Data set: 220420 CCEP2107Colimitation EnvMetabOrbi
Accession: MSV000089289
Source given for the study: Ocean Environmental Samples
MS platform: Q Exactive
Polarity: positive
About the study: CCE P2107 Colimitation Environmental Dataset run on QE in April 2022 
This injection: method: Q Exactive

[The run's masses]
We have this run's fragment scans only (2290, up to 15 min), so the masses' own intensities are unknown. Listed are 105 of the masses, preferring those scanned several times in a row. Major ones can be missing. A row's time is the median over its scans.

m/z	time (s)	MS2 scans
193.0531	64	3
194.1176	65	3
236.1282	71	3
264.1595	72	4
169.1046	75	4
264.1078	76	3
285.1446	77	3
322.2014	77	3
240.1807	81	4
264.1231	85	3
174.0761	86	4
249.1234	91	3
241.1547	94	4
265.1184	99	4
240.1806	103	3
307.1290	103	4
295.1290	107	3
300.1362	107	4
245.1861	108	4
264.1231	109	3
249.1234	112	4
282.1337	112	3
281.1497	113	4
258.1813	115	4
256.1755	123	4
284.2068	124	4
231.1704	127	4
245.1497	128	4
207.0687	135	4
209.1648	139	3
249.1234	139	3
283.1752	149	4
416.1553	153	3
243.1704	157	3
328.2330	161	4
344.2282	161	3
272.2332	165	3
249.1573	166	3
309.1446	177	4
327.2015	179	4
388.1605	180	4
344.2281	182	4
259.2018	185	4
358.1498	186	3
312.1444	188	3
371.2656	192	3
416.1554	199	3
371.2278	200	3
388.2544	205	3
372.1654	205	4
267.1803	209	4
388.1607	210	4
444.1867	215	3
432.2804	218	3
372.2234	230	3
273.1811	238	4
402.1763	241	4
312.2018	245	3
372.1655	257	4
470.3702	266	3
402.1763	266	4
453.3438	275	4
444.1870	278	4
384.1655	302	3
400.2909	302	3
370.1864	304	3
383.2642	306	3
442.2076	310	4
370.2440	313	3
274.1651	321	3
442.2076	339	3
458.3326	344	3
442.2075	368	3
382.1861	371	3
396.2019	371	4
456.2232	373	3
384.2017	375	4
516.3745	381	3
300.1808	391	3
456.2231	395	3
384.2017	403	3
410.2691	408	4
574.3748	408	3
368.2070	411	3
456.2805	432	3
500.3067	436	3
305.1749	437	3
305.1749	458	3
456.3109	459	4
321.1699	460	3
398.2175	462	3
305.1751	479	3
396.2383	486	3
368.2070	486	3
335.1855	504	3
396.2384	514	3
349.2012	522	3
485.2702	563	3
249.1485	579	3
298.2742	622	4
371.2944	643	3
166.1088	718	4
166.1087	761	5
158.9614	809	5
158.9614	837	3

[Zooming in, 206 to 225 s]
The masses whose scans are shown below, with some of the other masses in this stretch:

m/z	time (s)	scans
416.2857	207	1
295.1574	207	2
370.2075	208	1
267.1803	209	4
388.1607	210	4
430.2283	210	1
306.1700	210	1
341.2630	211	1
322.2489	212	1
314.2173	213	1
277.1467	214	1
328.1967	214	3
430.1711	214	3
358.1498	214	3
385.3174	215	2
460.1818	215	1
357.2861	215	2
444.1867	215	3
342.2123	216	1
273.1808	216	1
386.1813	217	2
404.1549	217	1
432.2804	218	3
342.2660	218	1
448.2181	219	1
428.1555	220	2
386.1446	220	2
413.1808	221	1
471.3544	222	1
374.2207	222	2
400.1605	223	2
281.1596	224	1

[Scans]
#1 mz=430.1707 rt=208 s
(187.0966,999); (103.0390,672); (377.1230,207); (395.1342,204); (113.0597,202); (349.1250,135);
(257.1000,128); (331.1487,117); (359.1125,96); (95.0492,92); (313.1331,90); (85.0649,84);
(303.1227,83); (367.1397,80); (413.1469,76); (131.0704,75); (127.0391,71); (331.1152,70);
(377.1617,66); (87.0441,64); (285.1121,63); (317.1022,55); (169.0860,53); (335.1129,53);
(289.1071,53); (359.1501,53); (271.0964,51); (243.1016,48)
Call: Likely formula C19H24O10 ([M+NH4]+, ion C19H28NO10+). Confidence 0.88.
Peak assignments: 85.0649 = C5H9O+; 87.0441 = C4H7O2+; 95.0492 = C6H7O+; 103.0390 = C4H7O3+; 113.0597 = C6H9O2+; 127.0391 = C6H7O3+; 131.0704 = C6H11O3+; 169.0860 = C9H13O3+; 187.0966 = C9H15O4+; 271.0964 = C16H15O4+; 285.1121 = C17H17O4+; 289.1071 = C16H17O5+; 303.1227 = C17H19O5+; 317.1022 = C17H17O6+; 335.1129 = C17H19O7+; 359.1125 = C19H19O7+; 367.1397 = C18H23O8+ (loss of CH5NO2); 377.1230 = C19H21O8+ (loss of 2 H2O + NH3); 395.1342 = C19H23O9+ (loss of H2O + NH3)

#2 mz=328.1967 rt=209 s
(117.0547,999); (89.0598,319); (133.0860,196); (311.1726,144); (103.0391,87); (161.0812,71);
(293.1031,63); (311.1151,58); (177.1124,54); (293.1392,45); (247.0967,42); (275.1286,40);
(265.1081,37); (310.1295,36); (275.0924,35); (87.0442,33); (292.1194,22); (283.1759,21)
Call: Tentatively COC(=O)COCCOCCOCCOCCOCCO or a related isomer (C13H26O8, [M+NH4]+). Confidence 0.52.
Peak assignments: 89.0598 = C4H9O2+; 103.0391 = C4H7O3+; 117.0547 = C5H9O3+; 133.0860 = C6H13O3+ (loss of C7H17NO5); 161.0812 = C7H13O4+; 177.1124 = C8H17O4+ (loss of C5H13NO4)
Possible structures for C13H26O8 [M+NH4]+ (probability): COC(=O)COCCOCCOCCOCCOCCO 24%; something else 76%

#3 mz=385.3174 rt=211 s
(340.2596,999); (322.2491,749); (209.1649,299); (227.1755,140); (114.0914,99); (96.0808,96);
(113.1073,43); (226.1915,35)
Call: Neutral losses: C2H7N to 340.2596. Candidate ion formulas, none certain: C20H41N4O3+, score 0.81. If right, neutral C20H40N4O3, [M+H]+. If C20H41N4O3+: fragments: 340.2596 C18H34N3O3+, 322.2491 C18H32N3O2+, 227.1755 C12H23N2O2+, 209.1649 C12H21N2O+, 114.0914 C6H12NO+, 113.1073 C6H13N2+, 96.0808 C6H10N+.

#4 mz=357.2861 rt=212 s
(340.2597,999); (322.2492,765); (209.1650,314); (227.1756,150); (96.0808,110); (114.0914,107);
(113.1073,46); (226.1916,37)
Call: Composition C18H37N4O3+; not identified further. Confidence 0.93.
Peak assignments: 96.0808 = C6H10N+; 113.1073 = C6H13N2+; 114.0914 = C6H12NO+; 209.1650 = C12H21N2O+ (loss of C6H16N2O2); 227.1756 = C12H23N2O2+ (loss of C6H14N2O); 322.2492 = C18H32N3O2+ (loss of H2O + NH3); 340.2597 = C18H34N3O3+ (loss of NH3)
Possible structures (probability): O=C1CCCCCNC(=O)CCCCCNC(=O)CCCCCN1 as [M+NH4]+ 22%; NCCCCCC(=O)NCCCCCC(=O)NCCCCCC(N)=O as [M+H]+ (in silico) 5%; something else 73%

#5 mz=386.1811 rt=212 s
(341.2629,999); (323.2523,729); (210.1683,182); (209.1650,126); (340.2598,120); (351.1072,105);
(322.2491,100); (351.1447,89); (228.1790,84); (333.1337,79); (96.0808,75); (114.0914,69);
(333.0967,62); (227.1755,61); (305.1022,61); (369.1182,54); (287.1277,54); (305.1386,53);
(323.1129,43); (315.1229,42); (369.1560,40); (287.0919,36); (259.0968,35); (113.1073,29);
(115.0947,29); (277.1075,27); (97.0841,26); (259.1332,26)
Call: Likely formula C18H24O8 ([M+NH4]+, ion C18H28NO8+). Much of the strong signal is not assigned to this ion.

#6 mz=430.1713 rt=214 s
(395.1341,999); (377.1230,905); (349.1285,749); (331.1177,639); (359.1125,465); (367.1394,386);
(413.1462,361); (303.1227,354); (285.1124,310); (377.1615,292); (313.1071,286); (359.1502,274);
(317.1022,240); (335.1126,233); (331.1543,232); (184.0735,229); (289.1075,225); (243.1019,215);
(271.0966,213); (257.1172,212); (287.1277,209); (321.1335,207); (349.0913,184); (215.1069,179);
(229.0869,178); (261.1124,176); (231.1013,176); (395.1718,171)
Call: Likely formula C19H24O10 ([M+NH4]+, ion C19H28NO10+). Confidence 0.97.
Peak assignments: 215.1069 = C14H15O2+; 229.0869 = C14H13O3+; 231.1013 = C14H15O3+ (loss of C5H13NO7); 257.1172 = C16H17O3+; 261.1124 = C15H17O4+ (loss of C4H11NO6); 271.0966 = C16H15O4+; 285.1124 = C17H17O4+; 287.1277 = C17H19O4+; 289.1075 = C16H17O5+; 303.1227 = C17H19O5+; 313.1071 = C18H17O5+; 317.1022 = C17H17O6+; 321.1335 = C17H21O6+ (loss of C2H7NO4); 331.1177 = C18H19O6+; 335.1126 = C17H19O7+; 349.0913 = C17H17O8+; 349.1285 = C18H21O7+; 359.1125 = C19H19O7+; 367.1394 = C18H23O8+ (loss of CH5NO2); 377.1230 = C19H21O8+ (loss of 2 H2O + NH3); 395.1341 = C19H23O9+ (loss of H2O + NH3)

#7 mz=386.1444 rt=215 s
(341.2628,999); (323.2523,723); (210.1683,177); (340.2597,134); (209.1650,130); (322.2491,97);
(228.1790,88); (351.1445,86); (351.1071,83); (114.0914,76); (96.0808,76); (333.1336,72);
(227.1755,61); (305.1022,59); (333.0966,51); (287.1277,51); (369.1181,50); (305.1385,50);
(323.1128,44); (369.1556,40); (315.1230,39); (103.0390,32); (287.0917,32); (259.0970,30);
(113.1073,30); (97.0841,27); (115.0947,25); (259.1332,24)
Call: Likely formula C17H20O9 ([M+NH4]+, ion C17H24NO9+). Much of the strong signal is not assigned to this ion.

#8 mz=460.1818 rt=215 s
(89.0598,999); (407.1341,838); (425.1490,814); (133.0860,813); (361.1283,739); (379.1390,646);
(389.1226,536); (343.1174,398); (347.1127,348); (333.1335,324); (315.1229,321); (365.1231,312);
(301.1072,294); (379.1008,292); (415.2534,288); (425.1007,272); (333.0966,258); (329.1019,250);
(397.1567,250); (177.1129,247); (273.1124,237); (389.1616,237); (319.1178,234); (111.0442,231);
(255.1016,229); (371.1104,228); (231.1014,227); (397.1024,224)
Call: Likely formula C20H26O11 ([M+NH4]+, ion C20H30NO11+). Confidence 0.96.
Peak assignments: 89.0598 = C4H9O2+; 111.0442 = C6H7O2+; 133.0860 = C6H13O3+; 177.1129 = C8H17O4+; 231.1014 = C14H15O3+; 301.1072 = C17H17O5+; 315.1229 = C18H19O5+; 319.1178 = C17H19O6+; 329.1019 = C18H17O6+; 333.0966 = C17H17O7+; 333.1335 = C18H21O6+; 343.1174 = C19H19O6+; 347.1127 = C18H19O7+; 361.1283 = C19H21O7+; 365.1231 = C18H21O8+; 379.1390 = C19H23O8+; 389.1226 = C20H21O8+; 407.1341 = C20H23O9+ (loss of 2 H2O + NH3)

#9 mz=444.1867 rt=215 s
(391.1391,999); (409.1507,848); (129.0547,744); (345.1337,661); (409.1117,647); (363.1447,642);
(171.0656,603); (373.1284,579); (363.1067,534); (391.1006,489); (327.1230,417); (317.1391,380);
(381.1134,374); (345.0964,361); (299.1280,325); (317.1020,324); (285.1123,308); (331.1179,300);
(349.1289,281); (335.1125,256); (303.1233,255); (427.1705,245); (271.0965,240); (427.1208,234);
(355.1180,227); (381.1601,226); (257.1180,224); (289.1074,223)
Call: Likely formula C20H26O10 ([M+NH4]+, ion C20H30NO10+). Confidence 0.98.
Peak assignments: 129.0547 = C6H9O3+; 171.0656 = C8H11O4+; 285.1123 = C17H17O4+; 299.1280 = C18H19O4+; 303.1233 = C17H19O5+; 317.1020 = C17H17O6+; 317.1391 = C18H21O5+; 327.1230 = C19H19O5+; 331.1179 = C18H19O6+; 335.1125 = C17H19O7+; 345.0964 = C18H17O7+; 345.1337 = C19H21O6+; 349.1289 = C18H21O7+; 355.1180 = C20H19O6+; 363.1067 = C18H19O8+; 363.1447 = C19H23O7+; 373.1284 = C20H21O7+; 391.1391 = C20H23O8+ (loss of 2 H2O + NH3); 409.1507 = C20H25O9+ (loss of H2O + NH3)

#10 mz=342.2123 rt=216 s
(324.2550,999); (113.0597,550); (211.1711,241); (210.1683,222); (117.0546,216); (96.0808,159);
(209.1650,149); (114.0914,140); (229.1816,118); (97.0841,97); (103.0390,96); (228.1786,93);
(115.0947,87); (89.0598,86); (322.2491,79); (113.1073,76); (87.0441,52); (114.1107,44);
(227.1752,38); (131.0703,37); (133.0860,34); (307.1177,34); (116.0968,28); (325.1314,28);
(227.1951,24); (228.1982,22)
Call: Tentative composition C14H32NO8+. This scan alone may not settle the call.

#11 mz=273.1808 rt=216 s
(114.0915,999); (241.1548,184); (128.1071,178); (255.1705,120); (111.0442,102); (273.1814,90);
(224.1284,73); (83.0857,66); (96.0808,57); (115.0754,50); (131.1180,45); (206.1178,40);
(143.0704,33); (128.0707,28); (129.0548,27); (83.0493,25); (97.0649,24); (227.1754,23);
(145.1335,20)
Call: Likely formula C13H24N2O4 ([M+H]+, ion C13H25N2O4+). Confidence 0.98. Class: Fatty Acyls.
Peak assignments: 83.0857 = C6H11+ (loss of C7H14N2O4); 96.0808 = C6H10N+ (loss of C7H15NO4); 111.0442 = C6H7O2+ (loss of C7H18N2O2); 114.0915 = C6H12NO+ (loss of C7H13NO3); 115.0754 = C6H11O2+ (loss of C7H14N2O2); 128.1071 = C7H14NO+ (loss of C6H11NO3); 131.1180 = C6H15N2O+ (loss of C7H10O3); 206.1178 = C12H16NO2+; 224.1284 = C12H18NO3+; 241.1548 = C12H21N2O3+ (loss of CH4O); 255.1705 = C13H23N2O3+ (loss of H2O); 273.1814 = precursor

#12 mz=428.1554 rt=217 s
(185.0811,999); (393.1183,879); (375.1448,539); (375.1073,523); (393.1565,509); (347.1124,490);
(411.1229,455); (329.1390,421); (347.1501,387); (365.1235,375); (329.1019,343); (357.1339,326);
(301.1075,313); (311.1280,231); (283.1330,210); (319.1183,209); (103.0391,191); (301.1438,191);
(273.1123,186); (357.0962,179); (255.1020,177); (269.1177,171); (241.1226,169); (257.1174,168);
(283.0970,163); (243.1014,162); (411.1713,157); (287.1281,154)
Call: Likely formula C19H22O10 ([M+NH4]+, ion C19H26NO10+). Confidence 0.96.
Peak assignments: 103.0391 = C4H7O3+; 185.0811 = C9H13O4+; 241.1226 = C16H17O2+ (loss of C3H9NO8); 243.1014 = C15H15O3+ (loss of C4H11NO7); 255.1020 = C16H15O3+; 257.1174 = C16H17O3+ (loss of C3H9NO7); 269.1177 = C17H17O3+; 273.1123 = C16H17O4+ (loss of C3H9NO6); 283.0970 = C17H15O4+; 283.1330 = C18H19O3+; 287.1281 = C17H19O4+ (loss of C2H7NO6); 301.1075 = C17H17O5+; 301.1438 = C18H21O4+ (loss of CH5NO6); 319.1183 = C17H19O6+ (loss of C2H7NO4); 329.1019 = C18H17O6+; 347.1124 = C18H19O7+; 357.0962 = C19H17O7+; 365.1235 = C18H21O8+ (loss of CH5NO2); 375.1073 = C19H19O8+ (loss of 2 H2O + NH3); 393.1183 = C19H21O9+ (loss of H2O + NH3)

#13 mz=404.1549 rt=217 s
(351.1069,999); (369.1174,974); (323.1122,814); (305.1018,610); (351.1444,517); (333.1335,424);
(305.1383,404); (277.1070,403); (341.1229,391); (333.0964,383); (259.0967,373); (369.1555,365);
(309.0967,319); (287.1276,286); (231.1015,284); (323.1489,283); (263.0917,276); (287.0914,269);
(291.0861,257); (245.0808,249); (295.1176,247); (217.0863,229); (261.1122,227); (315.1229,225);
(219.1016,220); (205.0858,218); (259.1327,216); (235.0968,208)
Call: Likely formula C17H22O10 ([M+NH4]+, ion C17H26NO10+). Confidence 0.95.
Peak assignments: 205.0858 = C12H13O3+ (loss of C5H13NO7); 217.0863 = C13H13O3+; 219.1016 = C13H15O3+ (loss of C4H11NO7); 231.1015 = C14H15O3+; 235.0968 = C13H15O4+ (loss of C4H11NO6); 245.0808 = C14H13O4+; 259.0967 = C15H15O4+; 259.1327 = C16H19O3+; 261.1122 = C15H17O4+; 263.0917 = C14H15O5+; 277.1070 = C15H17O5+; 287.0914 = C16H15O5+; 291.0861 = C15H15O6+; 295.1176 = C15H19O6+ (loss of C2H7NO4); 305.1018 = C16H17O6+; 309.0967 = C15H17O7+; 323.1122 = C16H19O7+; 333.0964 = C17H17O7+; 341.1229 = C16H21O8+ (loss of CH5NO2); 351.1069 = C17H19O8+ (loss of 2 H2O + NH3); 369.1174 = C17H21O9+ (loss of H2O + NH3)

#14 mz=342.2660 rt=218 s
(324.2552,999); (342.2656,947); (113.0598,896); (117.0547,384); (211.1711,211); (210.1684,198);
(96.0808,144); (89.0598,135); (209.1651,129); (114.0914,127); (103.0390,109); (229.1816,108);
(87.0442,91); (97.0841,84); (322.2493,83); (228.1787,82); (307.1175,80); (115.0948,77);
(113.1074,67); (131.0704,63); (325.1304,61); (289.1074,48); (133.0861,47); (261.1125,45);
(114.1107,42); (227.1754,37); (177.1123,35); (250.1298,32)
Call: Neutral losses: H2O to 324.2552. Low-mass fragments fit 131.0704 C6H11O3+, 117.0547 C5H9O3+, 114.0914 C6H12NO+, 113.1074 C6H13N2+, 113.0598 C6H9O2+, 103.0390 C4H7O3+, 96.0808 C6H10N+, 89.0598 C4H9O2+, 87.0442 C4H7O2+.

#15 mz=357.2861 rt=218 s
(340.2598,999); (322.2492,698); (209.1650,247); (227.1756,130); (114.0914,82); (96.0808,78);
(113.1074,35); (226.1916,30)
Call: Composition C18H37N4O3+; not identified further. Confidence 0.93.
Peak assignments: 96.0808 = C6H10N+; 114.0914 = C6H12NO+; 209.1650 = C12H21N2O+ (loss of C6H16N2O2); 227.1756 = C12H23N2O2+ (loss of C6H14N2O); 322.2492 = C18H32N3O2+ (loss of H2O + NH3); 340.2598 = C18H34N3O3+ (loss of NH3)
Possible structures (probability): O=C1CCCCCNC(=O)CCCCCNC(=O)CCCCCN1 as [M+NH4]+ 22%; NCCCCCC(=O)NCCCCCC(=O)NCCCCCC(N)=O as [M+H]+ (in silico) 5%; something else 73%

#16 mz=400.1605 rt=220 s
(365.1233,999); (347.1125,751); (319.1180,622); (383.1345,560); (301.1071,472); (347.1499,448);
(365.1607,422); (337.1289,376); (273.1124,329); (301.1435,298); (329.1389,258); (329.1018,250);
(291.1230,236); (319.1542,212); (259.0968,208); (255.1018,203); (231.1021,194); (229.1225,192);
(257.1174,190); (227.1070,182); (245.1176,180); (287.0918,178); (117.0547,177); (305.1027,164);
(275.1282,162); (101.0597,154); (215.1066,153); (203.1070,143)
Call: Likely formula C18H22O9 ([M+NH4]+, ion C18H26NO9+). Confidence 0.99.
Peak assignments: 101.0597 = C5H9O2+; 117.0547 = C5H9O3+; 203.1070 = C13H15O2+ (loss of C5H11NO7); 215.1066 = C14H15O2+ (loss of C4H11NO7); 227.1070 = C15H15O2+; 229.1225 = C15H17O2+ (loss of C3H9NO7); 231.1021 = C14H15O3+ (loss of C4H11NO6); 245.1176 = C15H17O3+ (loss of C3H9NO6); 255.1018 = C16H15O3+; 257.1174 = C16H17O3+; 259.0968 = C15H15O4+; 273.1124 = C16H17O4+; 275.1282 = C16H19O4+ (loss of C2H7NO5); 287.0918 = C16H15O5+; 291.1230 = C16H19O5+ (loss of C2H7NO4); 301.1071 = C17H17O5+; 305.1027 = C16H17O6+; 319.1180 = C17H19O6+; 329.1018 = C18H17O6+; 337.1289 = C17H21O7+ (loss of CH5NO2); 347.1125 = C18H19O7+ (loss of 2 H2O + NH3); 365.1233 = C18H21O8+ (loss of H2O + NH3); 383.1345 = C18H23O9+ (loss of NH3)

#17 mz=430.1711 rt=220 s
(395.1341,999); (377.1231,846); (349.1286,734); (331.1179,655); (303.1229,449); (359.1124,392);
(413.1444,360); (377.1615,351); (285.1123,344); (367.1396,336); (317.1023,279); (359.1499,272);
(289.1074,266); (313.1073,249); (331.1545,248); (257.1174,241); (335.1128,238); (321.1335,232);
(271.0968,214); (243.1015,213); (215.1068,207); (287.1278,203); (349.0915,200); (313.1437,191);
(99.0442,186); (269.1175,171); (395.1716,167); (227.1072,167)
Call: Composition C19H28NO10+; not identified further. Confidence 1.00.
Peak assignments: 99.0442 = C5H7O2+; 215.1068 = C14H15O2+; 227.1072 = C15H15O2+; 257.1174 = C16H17O3+; 269.1175 = C17H17O3+; 271.0968 = C16H15O4+; 285.1123 = C17H17O4+; 287.1278 = C17H19O4+; 289.1074 = C16H17O5+; 303.1229 = C17H19O5+; 313.1073 = C18H17O5+; 317.1023 = C17H17O6+; 321.1335 = C17H21O6+ (loss of C2H7NO4); 331.1179 = C18H19O6+; 335.1128 = C17H19O7+; 349.0915 = C17H17O8+; 349.1286 = C18H21O7+; 359.1124 = C19H19O7+; 367.1396 = C18H23O8+ (loss of CH5NO2); 377.1231 = C19H21O8+ (loss of 2 H2O + NH3); 395.1341 = C19H23O9+ (loss of H2O + NH3); 413.1444 = C19H25O10+ (loss of NH3)

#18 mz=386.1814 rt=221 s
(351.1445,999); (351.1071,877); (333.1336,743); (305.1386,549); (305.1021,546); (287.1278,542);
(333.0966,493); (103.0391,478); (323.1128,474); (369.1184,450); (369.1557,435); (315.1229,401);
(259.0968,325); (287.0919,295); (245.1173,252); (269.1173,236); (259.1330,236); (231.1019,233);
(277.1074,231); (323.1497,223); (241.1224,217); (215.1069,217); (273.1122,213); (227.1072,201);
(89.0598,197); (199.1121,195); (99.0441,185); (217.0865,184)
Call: Likely formula C18H24O8 ([M+NH4]+, ion C18H28NO8+). Confidence 0.98.
Peak assignments: 89.0598 = C4H9O2+; 99.0441 = C5H7O2+; 103.0391 = C4H7O3+; 199.1121 = C14H15O+; 227.1072 = C15H15O2+; 241.1224 = C16H17O2+; 245.1173 = C15H17O3+; 259.0968 = C15H15O4+; 259.1330 = C16H19O3+; 269.1173 = C17H17O3+; 273.1122 = C16H17O4+; 277.1074 = C15H17O5+; 287.0919 = C16H15O5+; 287.1278 = C17H19O4+; 305.1021 = C16H17O6+; 305.1386 = C17H21O5+; 315.1229 = C18H19O5+; 323.1128 = C16H19O7+; 323.1497 = C17H23O6+ (loss of CH5NO2); 333.1336 = C18H21O6+ (loss of 2 H2O + NH3); 351.1445 = C18H23O7+ (loss of H2O + NH3); 369.1557 = C18H25O8+ (loss of NH3)

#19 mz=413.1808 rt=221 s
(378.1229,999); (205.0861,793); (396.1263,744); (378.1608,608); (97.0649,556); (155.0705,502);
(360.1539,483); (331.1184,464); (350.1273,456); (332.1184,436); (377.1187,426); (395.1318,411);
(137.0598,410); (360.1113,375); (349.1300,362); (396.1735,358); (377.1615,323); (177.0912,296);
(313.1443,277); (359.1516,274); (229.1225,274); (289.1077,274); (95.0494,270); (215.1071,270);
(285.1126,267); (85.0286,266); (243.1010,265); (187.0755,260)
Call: Tentative composition C20H29O9+. This scan alone may not settle the call.

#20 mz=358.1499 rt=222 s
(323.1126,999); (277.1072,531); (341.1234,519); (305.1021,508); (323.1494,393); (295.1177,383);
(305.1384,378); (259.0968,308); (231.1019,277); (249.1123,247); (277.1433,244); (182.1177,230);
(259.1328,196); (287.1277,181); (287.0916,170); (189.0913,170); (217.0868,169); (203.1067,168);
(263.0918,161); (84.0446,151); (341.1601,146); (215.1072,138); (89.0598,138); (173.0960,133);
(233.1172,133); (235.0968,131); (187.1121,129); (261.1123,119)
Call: Composition C16H24NO8+; not identified further. Confidence 1.00.
Peak assignments: 89.0598 = C4H9O2+; 173.0960 = C12H13O+ (loss of C4H11NO7); 182.1177 = C10H16NO2+ (loss of C6H8O6); 187.1121 = C13H15O+ (loss of C3H9NO7); 189.0913 = C12H13O2+ (loss of C4H11NO6); 203.1067 = C13H15O2+ (loss of C3H9NO6); 215.1072 = C14H15O2+; 217.0868 = C13H13O3+; 231.1019 = C14H15O3+; 233.1172 = C14H17O3+ (loss of C2H7NO5); 235.0968 = C13H15O4+ (loss of C3H9NO4); 249.1123 = C14H17O4+ (loss of C2H7NO4); 259.0968 = C15H15O4+; 261.1123 = C15H17O4+; 263.0918 = C14H15O5+; 277.1072 = C15H17O5+; 287.0916 = C16H15O5+; 295.1177 = C15H19O6+ (loss of CH5NO2); 305.1021 = C16H17O6+ (loss of 2 H2O + NH3); 323.1126 = C16H19O7+ (loss of H2O + NH3); 341.1234 = C16H21O8+ (loss of NH3)

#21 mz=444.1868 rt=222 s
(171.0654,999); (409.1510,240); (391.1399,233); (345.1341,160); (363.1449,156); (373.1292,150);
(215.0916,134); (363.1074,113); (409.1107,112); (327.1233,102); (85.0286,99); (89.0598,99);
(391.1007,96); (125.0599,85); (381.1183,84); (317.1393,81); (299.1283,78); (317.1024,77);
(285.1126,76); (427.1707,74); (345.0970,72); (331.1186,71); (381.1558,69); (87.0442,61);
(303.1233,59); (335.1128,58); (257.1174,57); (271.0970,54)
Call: Likely formula C20H26O10 ([M+NH4]+, ion C20H30NO10+). Confidence 0.92.
Peak assignments: 85.0286 = C4H5O2+; 87.0442 = C4H7O2+; 89.0598 = C4H9O2+; 125.0599 = C7H9O2+; 171.0654 = C8H11O4+; 215.0916 = C10H15O5+; 285.1126 = C17H17O4+; 299.1283 = C18H19O4+; 303.1233 = C17H19O5+; 317.1024 = C17H17O6+; 317.1393 = C18H21O5+; 327.1233 = C19H19O5+; 331.1186 = C18H19O6+; 335.1128 = C17H19O7+; 345.0970 = C18H17O7+; 345.1341 = C19H21O6+; 363.1074 = C18H19O8+; 363.1449 = C19H23O7+; 373.1292 = C20H21O7+; 381.1183 = C18H21O9+; 381.1558 = C19H25O8+ (loss of CH5NO2); 391.1399 = C20H23O8+ (loss of 2 H2O + NH3)

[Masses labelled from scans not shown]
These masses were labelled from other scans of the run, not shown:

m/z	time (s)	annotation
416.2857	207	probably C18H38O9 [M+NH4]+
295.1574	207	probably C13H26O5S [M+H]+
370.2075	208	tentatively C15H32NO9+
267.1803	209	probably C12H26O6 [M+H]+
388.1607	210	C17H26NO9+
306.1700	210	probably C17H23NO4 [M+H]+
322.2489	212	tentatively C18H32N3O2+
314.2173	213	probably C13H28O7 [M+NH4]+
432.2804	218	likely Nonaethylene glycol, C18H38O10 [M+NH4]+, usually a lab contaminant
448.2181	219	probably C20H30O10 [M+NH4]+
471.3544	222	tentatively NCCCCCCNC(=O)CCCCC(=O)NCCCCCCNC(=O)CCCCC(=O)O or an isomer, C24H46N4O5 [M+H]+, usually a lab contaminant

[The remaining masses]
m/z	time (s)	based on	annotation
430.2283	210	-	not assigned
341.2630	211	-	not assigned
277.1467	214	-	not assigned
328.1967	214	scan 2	tentatively COC(=O)COCCOCCOCCOCCOCCO or an isomer, C13H26O8 [M+NH4]+, usually a lab contaminant
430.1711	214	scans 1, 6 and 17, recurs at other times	probably C19H24O10 [M+NH4]+ (perhaps background, or a peak's tail)
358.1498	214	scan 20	C16H24NO8+
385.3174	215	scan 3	not assigned
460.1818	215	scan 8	probably C20H26O11 [M+NH4]+
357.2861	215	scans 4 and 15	C18H37N4O3+
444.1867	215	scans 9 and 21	probably C20H26O10 [M+NH4]+
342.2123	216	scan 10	tentatively C14H32NO8+
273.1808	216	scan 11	probably C13H24N2O4 [M+H]+
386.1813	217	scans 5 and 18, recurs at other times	probably C18H24O8 [M+NH4]+ (the spectrum may be mixed) (perhaps background, or a peak's tail)
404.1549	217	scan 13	probably C17H22O10 [M+NH4]+
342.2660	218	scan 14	not assigned
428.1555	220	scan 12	probably C19H22O10 [M+NH4]+
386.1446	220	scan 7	probably C17H20O9 [M+NH4]+ (the spectrum may be mixed)
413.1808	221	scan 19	tentatively C20H29O9+
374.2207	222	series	probably an ethoxylated polymer, one of a series with steps of C2H4O
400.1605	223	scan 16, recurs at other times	probably C18H22O9 [M+NH4]+ (perhaps background, or a peak's tail)
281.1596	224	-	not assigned